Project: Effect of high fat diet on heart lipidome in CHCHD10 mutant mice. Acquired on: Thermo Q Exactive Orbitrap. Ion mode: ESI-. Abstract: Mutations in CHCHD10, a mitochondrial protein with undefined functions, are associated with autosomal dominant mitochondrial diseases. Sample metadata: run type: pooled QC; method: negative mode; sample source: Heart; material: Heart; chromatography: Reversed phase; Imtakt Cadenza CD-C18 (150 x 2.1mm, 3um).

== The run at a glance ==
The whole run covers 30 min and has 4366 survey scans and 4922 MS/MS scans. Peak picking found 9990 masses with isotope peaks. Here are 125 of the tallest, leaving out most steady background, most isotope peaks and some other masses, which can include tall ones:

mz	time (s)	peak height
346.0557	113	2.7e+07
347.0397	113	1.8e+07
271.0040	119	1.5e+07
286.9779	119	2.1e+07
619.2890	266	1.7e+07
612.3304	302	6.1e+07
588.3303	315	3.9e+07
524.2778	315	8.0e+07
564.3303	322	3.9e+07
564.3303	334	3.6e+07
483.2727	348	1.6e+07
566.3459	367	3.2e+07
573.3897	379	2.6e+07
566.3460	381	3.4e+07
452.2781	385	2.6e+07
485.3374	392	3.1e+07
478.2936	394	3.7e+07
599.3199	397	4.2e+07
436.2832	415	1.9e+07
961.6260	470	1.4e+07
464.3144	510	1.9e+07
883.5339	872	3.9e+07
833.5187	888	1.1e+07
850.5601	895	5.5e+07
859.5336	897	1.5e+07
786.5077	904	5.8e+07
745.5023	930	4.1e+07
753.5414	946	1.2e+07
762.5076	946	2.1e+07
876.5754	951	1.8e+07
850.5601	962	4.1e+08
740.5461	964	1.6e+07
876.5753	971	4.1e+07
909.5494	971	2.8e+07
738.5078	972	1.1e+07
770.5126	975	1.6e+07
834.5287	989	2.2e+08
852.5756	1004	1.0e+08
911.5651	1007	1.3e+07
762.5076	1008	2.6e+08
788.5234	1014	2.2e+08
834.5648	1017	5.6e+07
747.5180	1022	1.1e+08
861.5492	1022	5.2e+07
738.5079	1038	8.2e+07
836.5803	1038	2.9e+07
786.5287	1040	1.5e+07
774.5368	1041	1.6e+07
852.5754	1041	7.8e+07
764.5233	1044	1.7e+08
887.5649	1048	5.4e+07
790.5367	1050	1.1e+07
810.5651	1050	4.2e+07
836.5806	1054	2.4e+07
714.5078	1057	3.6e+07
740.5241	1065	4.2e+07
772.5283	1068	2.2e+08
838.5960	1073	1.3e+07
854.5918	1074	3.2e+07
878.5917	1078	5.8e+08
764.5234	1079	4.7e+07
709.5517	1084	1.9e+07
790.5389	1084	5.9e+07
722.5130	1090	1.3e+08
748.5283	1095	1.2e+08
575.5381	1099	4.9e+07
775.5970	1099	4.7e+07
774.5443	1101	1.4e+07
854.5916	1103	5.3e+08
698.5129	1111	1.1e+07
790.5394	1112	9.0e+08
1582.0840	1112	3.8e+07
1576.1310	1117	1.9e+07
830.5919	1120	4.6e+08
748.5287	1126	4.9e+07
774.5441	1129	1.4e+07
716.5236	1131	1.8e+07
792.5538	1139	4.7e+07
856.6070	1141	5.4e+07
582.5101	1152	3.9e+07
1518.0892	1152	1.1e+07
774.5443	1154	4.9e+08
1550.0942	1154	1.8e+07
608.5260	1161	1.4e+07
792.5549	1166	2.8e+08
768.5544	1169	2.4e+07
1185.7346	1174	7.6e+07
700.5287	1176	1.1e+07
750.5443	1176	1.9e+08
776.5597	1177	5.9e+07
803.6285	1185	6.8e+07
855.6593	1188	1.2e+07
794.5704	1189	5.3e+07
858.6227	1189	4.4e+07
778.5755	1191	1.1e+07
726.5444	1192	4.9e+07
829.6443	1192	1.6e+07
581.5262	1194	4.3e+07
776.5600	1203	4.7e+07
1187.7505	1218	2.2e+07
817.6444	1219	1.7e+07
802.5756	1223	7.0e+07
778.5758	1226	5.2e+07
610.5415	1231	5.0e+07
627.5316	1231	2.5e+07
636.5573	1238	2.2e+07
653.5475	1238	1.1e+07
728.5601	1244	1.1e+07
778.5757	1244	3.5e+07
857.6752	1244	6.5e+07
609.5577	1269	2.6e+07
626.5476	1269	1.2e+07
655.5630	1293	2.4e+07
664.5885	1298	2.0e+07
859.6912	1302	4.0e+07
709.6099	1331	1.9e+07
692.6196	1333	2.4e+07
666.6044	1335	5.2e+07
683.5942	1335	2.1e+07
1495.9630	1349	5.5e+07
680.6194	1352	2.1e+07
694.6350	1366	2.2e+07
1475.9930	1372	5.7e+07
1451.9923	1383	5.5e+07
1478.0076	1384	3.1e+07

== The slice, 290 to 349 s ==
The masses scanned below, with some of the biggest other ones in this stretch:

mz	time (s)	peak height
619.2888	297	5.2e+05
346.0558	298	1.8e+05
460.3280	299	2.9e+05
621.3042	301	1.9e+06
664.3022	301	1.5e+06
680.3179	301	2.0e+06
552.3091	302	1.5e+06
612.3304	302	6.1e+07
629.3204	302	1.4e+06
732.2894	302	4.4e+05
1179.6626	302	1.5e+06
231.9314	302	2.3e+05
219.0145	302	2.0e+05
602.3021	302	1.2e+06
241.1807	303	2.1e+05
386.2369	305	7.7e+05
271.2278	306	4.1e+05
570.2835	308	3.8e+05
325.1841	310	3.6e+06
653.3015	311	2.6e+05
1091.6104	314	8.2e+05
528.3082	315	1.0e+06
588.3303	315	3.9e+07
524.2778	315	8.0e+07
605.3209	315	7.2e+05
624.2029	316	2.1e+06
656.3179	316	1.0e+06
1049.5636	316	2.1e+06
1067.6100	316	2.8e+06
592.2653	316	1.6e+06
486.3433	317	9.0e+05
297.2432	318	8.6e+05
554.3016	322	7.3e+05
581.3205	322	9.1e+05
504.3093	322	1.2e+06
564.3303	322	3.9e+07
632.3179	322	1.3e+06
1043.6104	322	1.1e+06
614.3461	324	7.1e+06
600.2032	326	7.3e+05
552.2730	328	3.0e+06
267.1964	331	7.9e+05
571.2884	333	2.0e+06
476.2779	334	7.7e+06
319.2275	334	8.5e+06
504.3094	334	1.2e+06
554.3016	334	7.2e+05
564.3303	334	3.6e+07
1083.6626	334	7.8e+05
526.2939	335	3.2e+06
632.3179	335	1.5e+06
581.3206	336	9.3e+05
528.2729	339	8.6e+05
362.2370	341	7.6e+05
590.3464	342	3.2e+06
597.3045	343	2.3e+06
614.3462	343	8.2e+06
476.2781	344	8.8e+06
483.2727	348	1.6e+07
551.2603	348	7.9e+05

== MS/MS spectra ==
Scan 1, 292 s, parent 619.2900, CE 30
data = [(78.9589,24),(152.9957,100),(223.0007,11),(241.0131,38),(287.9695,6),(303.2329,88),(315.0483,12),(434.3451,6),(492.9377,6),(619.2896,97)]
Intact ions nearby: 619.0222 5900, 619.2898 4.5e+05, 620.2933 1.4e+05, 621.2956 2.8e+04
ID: Fragments are those of a lysophosphatidylinositol. Mass fits LPI 20:4, C29H49O12P, as [M-H]-.
Peaks: 78.9589 = O3P-; 152.9957 = C3H6O5P-; 223.0007 = C6H8O7P-; 303.2329 = C20H31O2-; 315.0483 = C9H16O10P-; 619.2896 = C29H48O12P- precursor

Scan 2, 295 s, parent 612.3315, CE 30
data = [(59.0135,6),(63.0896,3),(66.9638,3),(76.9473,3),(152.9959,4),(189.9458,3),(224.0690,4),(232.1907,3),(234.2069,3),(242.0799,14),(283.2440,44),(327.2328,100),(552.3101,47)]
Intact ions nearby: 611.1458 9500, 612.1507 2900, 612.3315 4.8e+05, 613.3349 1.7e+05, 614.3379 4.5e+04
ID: [M+HCOO]- of LPC 22:6, C30H50NO7P (rule-based lipid annotation).
Peaks: 59.0135 = C2H3O2-; 224.0690 = C7H15NO5P-; 242.0799 = C7H17NO6P-; 283.2440 = C21H31-; 327.2328 = C22H31O2-; 552.3101 = C29H47NO7P- (loss of C2H4O2)

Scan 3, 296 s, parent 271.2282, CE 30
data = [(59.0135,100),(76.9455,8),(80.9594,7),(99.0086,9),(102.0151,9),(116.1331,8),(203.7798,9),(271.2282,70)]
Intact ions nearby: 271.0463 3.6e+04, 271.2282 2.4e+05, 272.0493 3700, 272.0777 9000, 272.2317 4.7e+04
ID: Ion formula probably C16H31O3-. Possibly formed in the source. Estimated probability 0.70.
Peaks: 59.0135 = C2H3O2-; 271.2282 = C16H31O3- precursor

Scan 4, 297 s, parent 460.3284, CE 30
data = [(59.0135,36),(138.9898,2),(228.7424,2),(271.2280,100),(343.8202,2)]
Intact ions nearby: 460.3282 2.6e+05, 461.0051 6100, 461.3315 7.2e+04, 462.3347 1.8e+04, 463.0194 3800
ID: Ion formula probably C24H46NO7-. Estimated probability 0.72.
Peaks: 59.0135 = C2H3O2-; 271.2280 = C16H31O3-

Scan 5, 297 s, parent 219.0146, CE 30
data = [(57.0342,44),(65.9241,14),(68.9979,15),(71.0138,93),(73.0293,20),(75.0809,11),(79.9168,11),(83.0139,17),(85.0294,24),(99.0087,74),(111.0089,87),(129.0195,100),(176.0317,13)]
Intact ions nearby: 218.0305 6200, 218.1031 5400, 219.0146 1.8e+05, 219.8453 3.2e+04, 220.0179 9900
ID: Ion formula C7H7O8-; adduct and structure open. Estimated probability 0.99.
Peaks: 57.0342 = C3H5O-; 68.9979 = C3HO2-; 71.0138 = C3H3O2-; 73.0293 = C3H5O2-; 83.0139 = C4H3O2-; 85.0294 = C4H5O2-; 99.0087 = C4H3O3-; 111.0089 = C5H3O3-; 129.0195 = C5H5O4- (loss of C2H2O4)

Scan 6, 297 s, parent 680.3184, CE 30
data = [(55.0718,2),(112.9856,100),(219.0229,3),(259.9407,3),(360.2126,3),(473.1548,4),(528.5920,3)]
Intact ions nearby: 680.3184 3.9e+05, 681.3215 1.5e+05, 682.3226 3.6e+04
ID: Appears at about the same time as scan 2, and together they fit one molecule, C30H50NO7P, as [M+HCOO]- there and [M+HCOO+HCOONa]- here. That would make the ion C32H52NNaO11P-.
Peaks: 112.9856 = C2H2NaO4-

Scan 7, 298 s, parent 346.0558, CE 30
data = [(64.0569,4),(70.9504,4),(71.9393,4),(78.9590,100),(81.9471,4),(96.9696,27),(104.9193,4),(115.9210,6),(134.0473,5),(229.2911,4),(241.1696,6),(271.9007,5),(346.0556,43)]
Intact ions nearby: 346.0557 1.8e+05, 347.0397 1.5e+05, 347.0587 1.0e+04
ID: Not annotated.

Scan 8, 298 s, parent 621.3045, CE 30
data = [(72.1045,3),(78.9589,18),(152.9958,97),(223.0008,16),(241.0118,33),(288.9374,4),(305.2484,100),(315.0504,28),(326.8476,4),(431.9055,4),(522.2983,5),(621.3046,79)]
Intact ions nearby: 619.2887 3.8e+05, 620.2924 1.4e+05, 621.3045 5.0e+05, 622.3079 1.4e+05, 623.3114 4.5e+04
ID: LPI 20:3, C29H51O12P, [M-H]-; lysophosphatidylinositol by its class-specific fragments.
Peaks: 78.9589 = O3P-; 152.9958 = C3H6O5P-; 223.0008 = C6H8O7P-; 241.0118 = C6H10O8P-; 305.2484 = C20H33O2-; 315.0504 = C16H11O7-; 621.3046 = C29H50O12P- precursor

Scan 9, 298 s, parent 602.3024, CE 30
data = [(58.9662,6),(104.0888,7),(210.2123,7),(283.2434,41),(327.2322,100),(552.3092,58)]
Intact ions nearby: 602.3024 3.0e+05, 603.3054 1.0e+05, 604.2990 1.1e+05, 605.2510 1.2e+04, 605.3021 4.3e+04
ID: Appears at about the same time as scan 2, and the two masses fit one molecule, C30H50NO7P, as [M+HCOO]- there and [M+Cl]- here. A weak lead: LPC 22:6, C30H50NO7P, [M+Cl]-. Estimated probability 0.56.
Peaks: 283.2434 = C21H31-; 327.2322 = C22H31O2-

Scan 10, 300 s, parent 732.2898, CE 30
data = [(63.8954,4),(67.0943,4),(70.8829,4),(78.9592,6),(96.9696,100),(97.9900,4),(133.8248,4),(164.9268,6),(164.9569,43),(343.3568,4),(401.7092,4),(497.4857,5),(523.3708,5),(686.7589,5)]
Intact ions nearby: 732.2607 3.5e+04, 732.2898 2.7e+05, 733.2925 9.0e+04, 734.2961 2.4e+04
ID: Unassigned.

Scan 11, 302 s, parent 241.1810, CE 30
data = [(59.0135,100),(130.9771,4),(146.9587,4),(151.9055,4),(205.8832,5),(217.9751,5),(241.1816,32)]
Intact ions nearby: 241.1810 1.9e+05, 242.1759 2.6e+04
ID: Likely formula C14H26O3 ([M-H]-, ion C14H25O3-). Estimated probability 0.92.
Peaks: 59.0135 = C2H3O2-; 241.1816 = C14H25O3- precursor

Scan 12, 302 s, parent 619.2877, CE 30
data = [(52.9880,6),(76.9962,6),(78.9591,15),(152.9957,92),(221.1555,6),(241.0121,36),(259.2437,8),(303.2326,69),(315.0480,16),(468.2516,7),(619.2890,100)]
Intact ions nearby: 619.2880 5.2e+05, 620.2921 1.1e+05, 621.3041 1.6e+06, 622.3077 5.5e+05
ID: Lipid: LPI 20:4 (C29H49O12P, [M-H]-).
Peaks: 78.9591 = O3P-; 152.9957 = C3H6O5P-; 221.1555 = C14H21O2-; 241.0121 = C6H10O8P-; 259.2437 = C19H31-; 303.2326 = C20H31O2-; 315.0480 = C9H16O10P-; 619.2890 = C29H48O12P- precursor

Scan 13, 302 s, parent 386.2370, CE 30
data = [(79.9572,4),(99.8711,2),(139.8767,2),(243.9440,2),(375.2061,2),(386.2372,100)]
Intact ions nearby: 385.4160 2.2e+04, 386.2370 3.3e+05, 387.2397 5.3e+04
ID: Ion formula C20H36NO4S-; adduct and structure open. A better scan would help confirm this.

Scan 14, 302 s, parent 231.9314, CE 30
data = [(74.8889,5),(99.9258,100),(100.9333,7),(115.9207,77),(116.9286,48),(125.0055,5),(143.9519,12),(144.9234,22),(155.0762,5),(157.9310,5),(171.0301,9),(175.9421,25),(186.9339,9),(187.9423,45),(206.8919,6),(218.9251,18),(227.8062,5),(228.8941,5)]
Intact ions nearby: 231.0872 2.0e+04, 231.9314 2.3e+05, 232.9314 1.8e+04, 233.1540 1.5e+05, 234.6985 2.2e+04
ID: Reads as inorganic or metal-containing ion. Estimated probability 0.80.

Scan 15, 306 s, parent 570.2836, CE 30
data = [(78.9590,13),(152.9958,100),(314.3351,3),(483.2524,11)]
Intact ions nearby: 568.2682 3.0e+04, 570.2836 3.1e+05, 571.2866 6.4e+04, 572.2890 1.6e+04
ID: Likely the lipid LPS 22:5 (C28H46NO9P, [M-H]-). Estimated probability 0.76.
Peaks: 78.9590 = O3P-; 152.9958 = C3H6O5P-; 483.2524 = C25H40O7P- (loss of C3H5NO2)

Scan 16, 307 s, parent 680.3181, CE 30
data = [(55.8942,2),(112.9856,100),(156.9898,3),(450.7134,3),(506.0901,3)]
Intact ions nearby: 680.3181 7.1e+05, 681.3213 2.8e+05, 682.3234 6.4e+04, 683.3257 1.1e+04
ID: This mass peaks at the same time as that of scan 2, and the two masses fit one molecule, C30H50NO7P, as [M+HCOO]- there and [M+HCOO+HCOONa]- here. The ion is then C32H52NNaO11P-.
Peaks: 112.9856 = C2H2NaO4-

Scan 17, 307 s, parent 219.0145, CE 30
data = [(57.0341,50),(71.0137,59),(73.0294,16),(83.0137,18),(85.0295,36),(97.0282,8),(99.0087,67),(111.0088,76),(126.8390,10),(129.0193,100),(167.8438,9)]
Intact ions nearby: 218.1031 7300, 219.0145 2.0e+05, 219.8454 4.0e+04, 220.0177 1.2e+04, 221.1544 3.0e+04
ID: Ion formula C7H7O8-; adduct and structure open. Estimated probability 0.99.
Peaks: 57.0341 = C3H5O-; 71.0137 = C3H3O2-; 73.0294 = C3H5O2-; 83.0137 = C4H3O2-; 85.0295 = C4H5O2-; 99.0087 = C4H3O3-; 111.0088 = C5H3O3-; 129.0193 = C5H5O4- (loss of C2H2O4)

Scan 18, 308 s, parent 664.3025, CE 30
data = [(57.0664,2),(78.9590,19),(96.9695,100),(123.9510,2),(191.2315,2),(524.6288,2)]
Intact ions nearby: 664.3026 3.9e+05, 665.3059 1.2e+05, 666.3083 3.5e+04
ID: Tentative formulas, best first: C30H52NO11P2- 0.81. Top candidate: [M-H]- of C30H53NO11P2. If C30H52NO11P2-: peaks explained: 96.9695 H2O4P-, 78.9590 O3P-.

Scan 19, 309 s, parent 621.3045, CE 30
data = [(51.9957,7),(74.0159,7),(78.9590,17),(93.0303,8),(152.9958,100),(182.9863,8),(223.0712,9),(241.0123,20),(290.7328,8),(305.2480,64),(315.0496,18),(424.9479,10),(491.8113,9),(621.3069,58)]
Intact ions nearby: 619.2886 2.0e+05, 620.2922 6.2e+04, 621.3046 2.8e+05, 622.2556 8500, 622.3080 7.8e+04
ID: Fragments are those of a lysophosphatidylinositol. Mass fits LPI 20:3, C29H51O12P, as [M-H]-.
Peaks: 78.9590 = O3P-; 152.9958 = C3H6O5P-; 241.0123 = C6H10O8P-; 305.2480 = C20H33O2-; 315.0496 = C9H16O10P-; 621.3069 = C29H50O12P- precursor

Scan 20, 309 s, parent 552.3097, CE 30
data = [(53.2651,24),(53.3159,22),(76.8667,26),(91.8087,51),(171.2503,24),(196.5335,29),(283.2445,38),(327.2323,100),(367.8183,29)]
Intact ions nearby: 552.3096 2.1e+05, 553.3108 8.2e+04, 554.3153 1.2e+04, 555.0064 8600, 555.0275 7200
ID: This mass peaks at the same time as that of scan 2, which has this ion among its fragments, so it may be a piece formed before the scan. From this scan alone: Ion formula C29H47NO7P-; adduct and structure open. A better scan would help confirm this. Some main peaks are unassigned, so the spectrum may be mixed.

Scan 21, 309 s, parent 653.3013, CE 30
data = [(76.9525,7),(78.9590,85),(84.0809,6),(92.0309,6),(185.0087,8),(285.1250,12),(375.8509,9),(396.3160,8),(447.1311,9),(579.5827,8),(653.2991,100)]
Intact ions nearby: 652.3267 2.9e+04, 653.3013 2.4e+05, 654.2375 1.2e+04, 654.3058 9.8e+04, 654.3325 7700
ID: Ion formula probably C33H51O9P2-. Estimated probability 0.64.
Peaks: 78.9590 = O3P-; 185.0087 = C7H5O6-; 653.2991 = C33H51O9P2- precursor

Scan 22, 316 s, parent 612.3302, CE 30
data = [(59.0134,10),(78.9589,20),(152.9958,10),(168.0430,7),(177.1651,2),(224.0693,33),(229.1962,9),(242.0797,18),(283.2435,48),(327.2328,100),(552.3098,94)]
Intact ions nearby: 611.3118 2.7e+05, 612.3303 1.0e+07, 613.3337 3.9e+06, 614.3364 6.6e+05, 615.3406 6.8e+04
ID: Lipid: LPC 22:6 (C30H50NO7P, [M+HCOO]-).
Peaks: 59.0134 = C2H3O2-; 78.9589 = O3P-; 152.9958 = C3H6O5P-; 168.0430 = C4H11NO4P-; 224.0693 = C7H15NO5P-; 229.1962 = C17H25-; 242.0797 = C7H17NO6P-; 283.2435 = C21H31-; 327.2328 = C22H31O2-; 552.3098 = C29H47NO7P- (loss of C2H4O2)

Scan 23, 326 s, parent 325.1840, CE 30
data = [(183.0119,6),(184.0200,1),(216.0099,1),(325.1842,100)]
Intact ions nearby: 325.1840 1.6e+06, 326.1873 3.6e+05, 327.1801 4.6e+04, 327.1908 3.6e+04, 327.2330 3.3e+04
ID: Likely formula C18H30O3S ([M-H]-, ion C18H29O3S-). Estimated probability 0.97.
Peaks: 183.0119 = C8H7O3S-; 184.0200 = C8H8O3S-•; 325.1842 = C18H29O3S- precursor
Ranked candidates for C18H30O3S [M-H]-: 8% 4-dodecan-3-ylbenzenesulfonic acid, CCCCCCCCCC(CC)c1ccc(S(=O)(=O)O)cc1; 8% 4-dodecan-6-ylbenzenesulfonic acid, CCCCCCC(CCCCC)c1ccc(S(=O)(=O)O)cc1; 6% 4-dodecan-2-ylbenzenesulfonic acid, CCCCCCCCCCC(C)c1ccc(S(=O)(=O)O)cc1; 5% Dodecylbenzenesulfonic acid, CCCCCCCCCCCCc1ccc(S(=O)(=O)O)cc1; 73% something else

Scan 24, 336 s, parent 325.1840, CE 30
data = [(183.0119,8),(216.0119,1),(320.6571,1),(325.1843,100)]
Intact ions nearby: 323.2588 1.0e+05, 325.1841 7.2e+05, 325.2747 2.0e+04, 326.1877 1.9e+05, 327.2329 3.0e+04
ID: Ion formula probably C18H29O3S-. Estimated probability 0.51.
Peaks: 183.0119 = C8H7O3S-; 325.1843 = C18H29O3S- precursor

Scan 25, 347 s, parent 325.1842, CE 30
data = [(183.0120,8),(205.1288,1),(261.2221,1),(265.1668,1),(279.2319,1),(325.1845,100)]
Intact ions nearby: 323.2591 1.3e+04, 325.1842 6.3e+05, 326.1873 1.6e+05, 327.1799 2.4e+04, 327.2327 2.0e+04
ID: Likely formula C18H30O3S ([M-H]-, ion C18H29O3S-). Estimated probability 0.88. Likely class: Benzene and substituted derivatives.
Peaks: 183.0120 = C8H7O3S-; 261.2221 = C18H29O- (loss of O2S); 325.1845 = C18H29O3S- precursor

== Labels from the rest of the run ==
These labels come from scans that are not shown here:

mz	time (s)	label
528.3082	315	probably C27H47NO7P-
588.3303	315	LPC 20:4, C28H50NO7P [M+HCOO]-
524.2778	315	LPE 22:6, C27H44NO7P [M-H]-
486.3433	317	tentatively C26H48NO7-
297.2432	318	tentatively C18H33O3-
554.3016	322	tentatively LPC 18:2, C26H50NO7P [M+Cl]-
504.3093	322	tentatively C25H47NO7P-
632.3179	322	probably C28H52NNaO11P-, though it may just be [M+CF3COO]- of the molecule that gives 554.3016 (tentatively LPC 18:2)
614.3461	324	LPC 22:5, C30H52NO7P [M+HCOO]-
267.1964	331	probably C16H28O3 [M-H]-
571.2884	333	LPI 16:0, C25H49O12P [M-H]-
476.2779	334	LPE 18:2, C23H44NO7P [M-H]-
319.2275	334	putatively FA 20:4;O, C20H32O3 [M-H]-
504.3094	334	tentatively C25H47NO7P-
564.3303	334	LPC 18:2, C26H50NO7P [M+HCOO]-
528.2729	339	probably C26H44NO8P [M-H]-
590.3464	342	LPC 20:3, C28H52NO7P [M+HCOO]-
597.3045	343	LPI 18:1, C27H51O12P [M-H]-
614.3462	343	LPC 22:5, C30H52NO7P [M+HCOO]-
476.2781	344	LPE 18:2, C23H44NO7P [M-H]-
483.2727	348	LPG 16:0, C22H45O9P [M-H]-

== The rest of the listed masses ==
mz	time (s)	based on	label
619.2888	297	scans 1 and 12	LPI 20:4, C29H49O12P [M-H]-
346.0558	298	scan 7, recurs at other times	unknown (perhaps background, or a peak's tail)
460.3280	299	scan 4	tentatively C24H46NO7-
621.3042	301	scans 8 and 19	LPI 20:3, C29H51O12P [M-H]-
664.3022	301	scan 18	unknown
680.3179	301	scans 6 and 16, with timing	probably [M+HCOO+HCOONa]- of the molecule that gives 612.3304 (LPC 22:6)
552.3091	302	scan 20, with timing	C29H47NO7P-, probably an in-source fragment of the molecule that gives 612.3304 (LPC 22:6)
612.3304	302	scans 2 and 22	LPC 22:6, C30H50NO7P [M+HCOO]-
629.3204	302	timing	probably [M+NO3]- of the molecule that gives 612.3304 (LPC 22:6)
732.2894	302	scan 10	unknown
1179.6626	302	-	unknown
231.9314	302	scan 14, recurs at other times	probably an inorganic or metal-containing ion (perhaps background, or a peak's tail)
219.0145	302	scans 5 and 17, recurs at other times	C7H7O8- (perhaps background, or a peak's tail)
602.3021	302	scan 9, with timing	probably [M+Cl]- of the molecule that gives 612.3304 (LPC 22:6)
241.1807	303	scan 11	probably C14H26O3 [M-H]-
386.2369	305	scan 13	probably C20H36NO4S-
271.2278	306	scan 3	tentatively C16H31O3-
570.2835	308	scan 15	likely LPS 22:5, C28H46NO9P [M-H]-
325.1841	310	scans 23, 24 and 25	probably C18H30O3S [M-H]-
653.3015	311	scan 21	tentatively C33H51O9P2-
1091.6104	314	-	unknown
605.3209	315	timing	probably [M+NO3]- of the molecule that gives 588.3303 (LPC 20:4)
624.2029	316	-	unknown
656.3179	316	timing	probably [M+HCOO+HCOONa]- of the molecule that gives 588.3303 (LPC 20:4)
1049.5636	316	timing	probably [2M-H]- of the molecule that gives 524.2778 (LPE 22:6)
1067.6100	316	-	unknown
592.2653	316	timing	probably [M-H+HCOONa]- of the molecule that gives 524.2778 (LPE 22:6)
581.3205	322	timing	probably [M+NO3]- of the molecule that gives 554.3016 (tentatively LPC 18:2)
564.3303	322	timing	probably [M+HCOO]- of the molecule that gives 554.3016 (tentatively LPC 18:2)
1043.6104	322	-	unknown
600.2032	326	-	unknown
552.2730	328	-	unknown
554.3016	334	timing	probably [M+Cl]- of the molecule that gives 564.3303 (LPC 18:2)
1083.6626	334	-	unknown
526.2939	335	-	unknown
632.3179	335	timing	probably [M+HCOO+HCOONa]- of the molecule that gives 564.3303 (LPC 18:2)
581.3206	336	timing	probably [M+NO3]- of the molecule that gives 564.3303 (LPC 18:2)
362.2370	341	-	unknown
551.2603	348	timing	probably [M-H+HCOONa]- of the molecule that gives 483.2727 (LPG 16:0)

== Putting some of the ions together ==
- At 302 s, 5 masses probably come from one molecule, LPC 22:6 (C30H50NO7P): 612.3304 [M+HCOO]-, 602.3021 [M+Cl]-, 629.3204 [M+NO3]-, 680.3179 [M+HCOO+HCOONa]- and 552.3091 fragment.
- At 315 s, 3 masses probably come from one molecule, LPC 20:4 (C28H50NO7P): 588.3303 [M+HCOO]-, 605.3209 [M+NO3]- and 656.3179 [M+HCOO+HCOONa]-.
- At 315 s, 3 masses probably come from one molecule, LPE 22:6 (C27H44NO7P): 524.2778 [M-H]-, 592.2653 [M-H+HCOONa]- and 1049.5636 [2M-H]-.
- At 322 s, 3 masses probably come from one molecule, tentatively LPC 18:2 (C26H50NO7P): 554.3016 [M+Cl]-, 564.3303 [M+HCOO]- and 581.3205 [M+NO3]-.
- At 334 s, 4 masses probably come from one molecule, LPC 18:2 (C26H50NO7P): 564.3303 [M+HCOO]-, 554.3016 [M+Cl]-, 581.3206 [M+NO3]- and 632.3179 [M+HCOO+HCOONa]-.
- At 348 s, 2 masses probably come from one molecule, LPG 16:0 (C22H45O9P): 483.2727 [M-H]- and 551.2603 [M-H+HCOONa]-.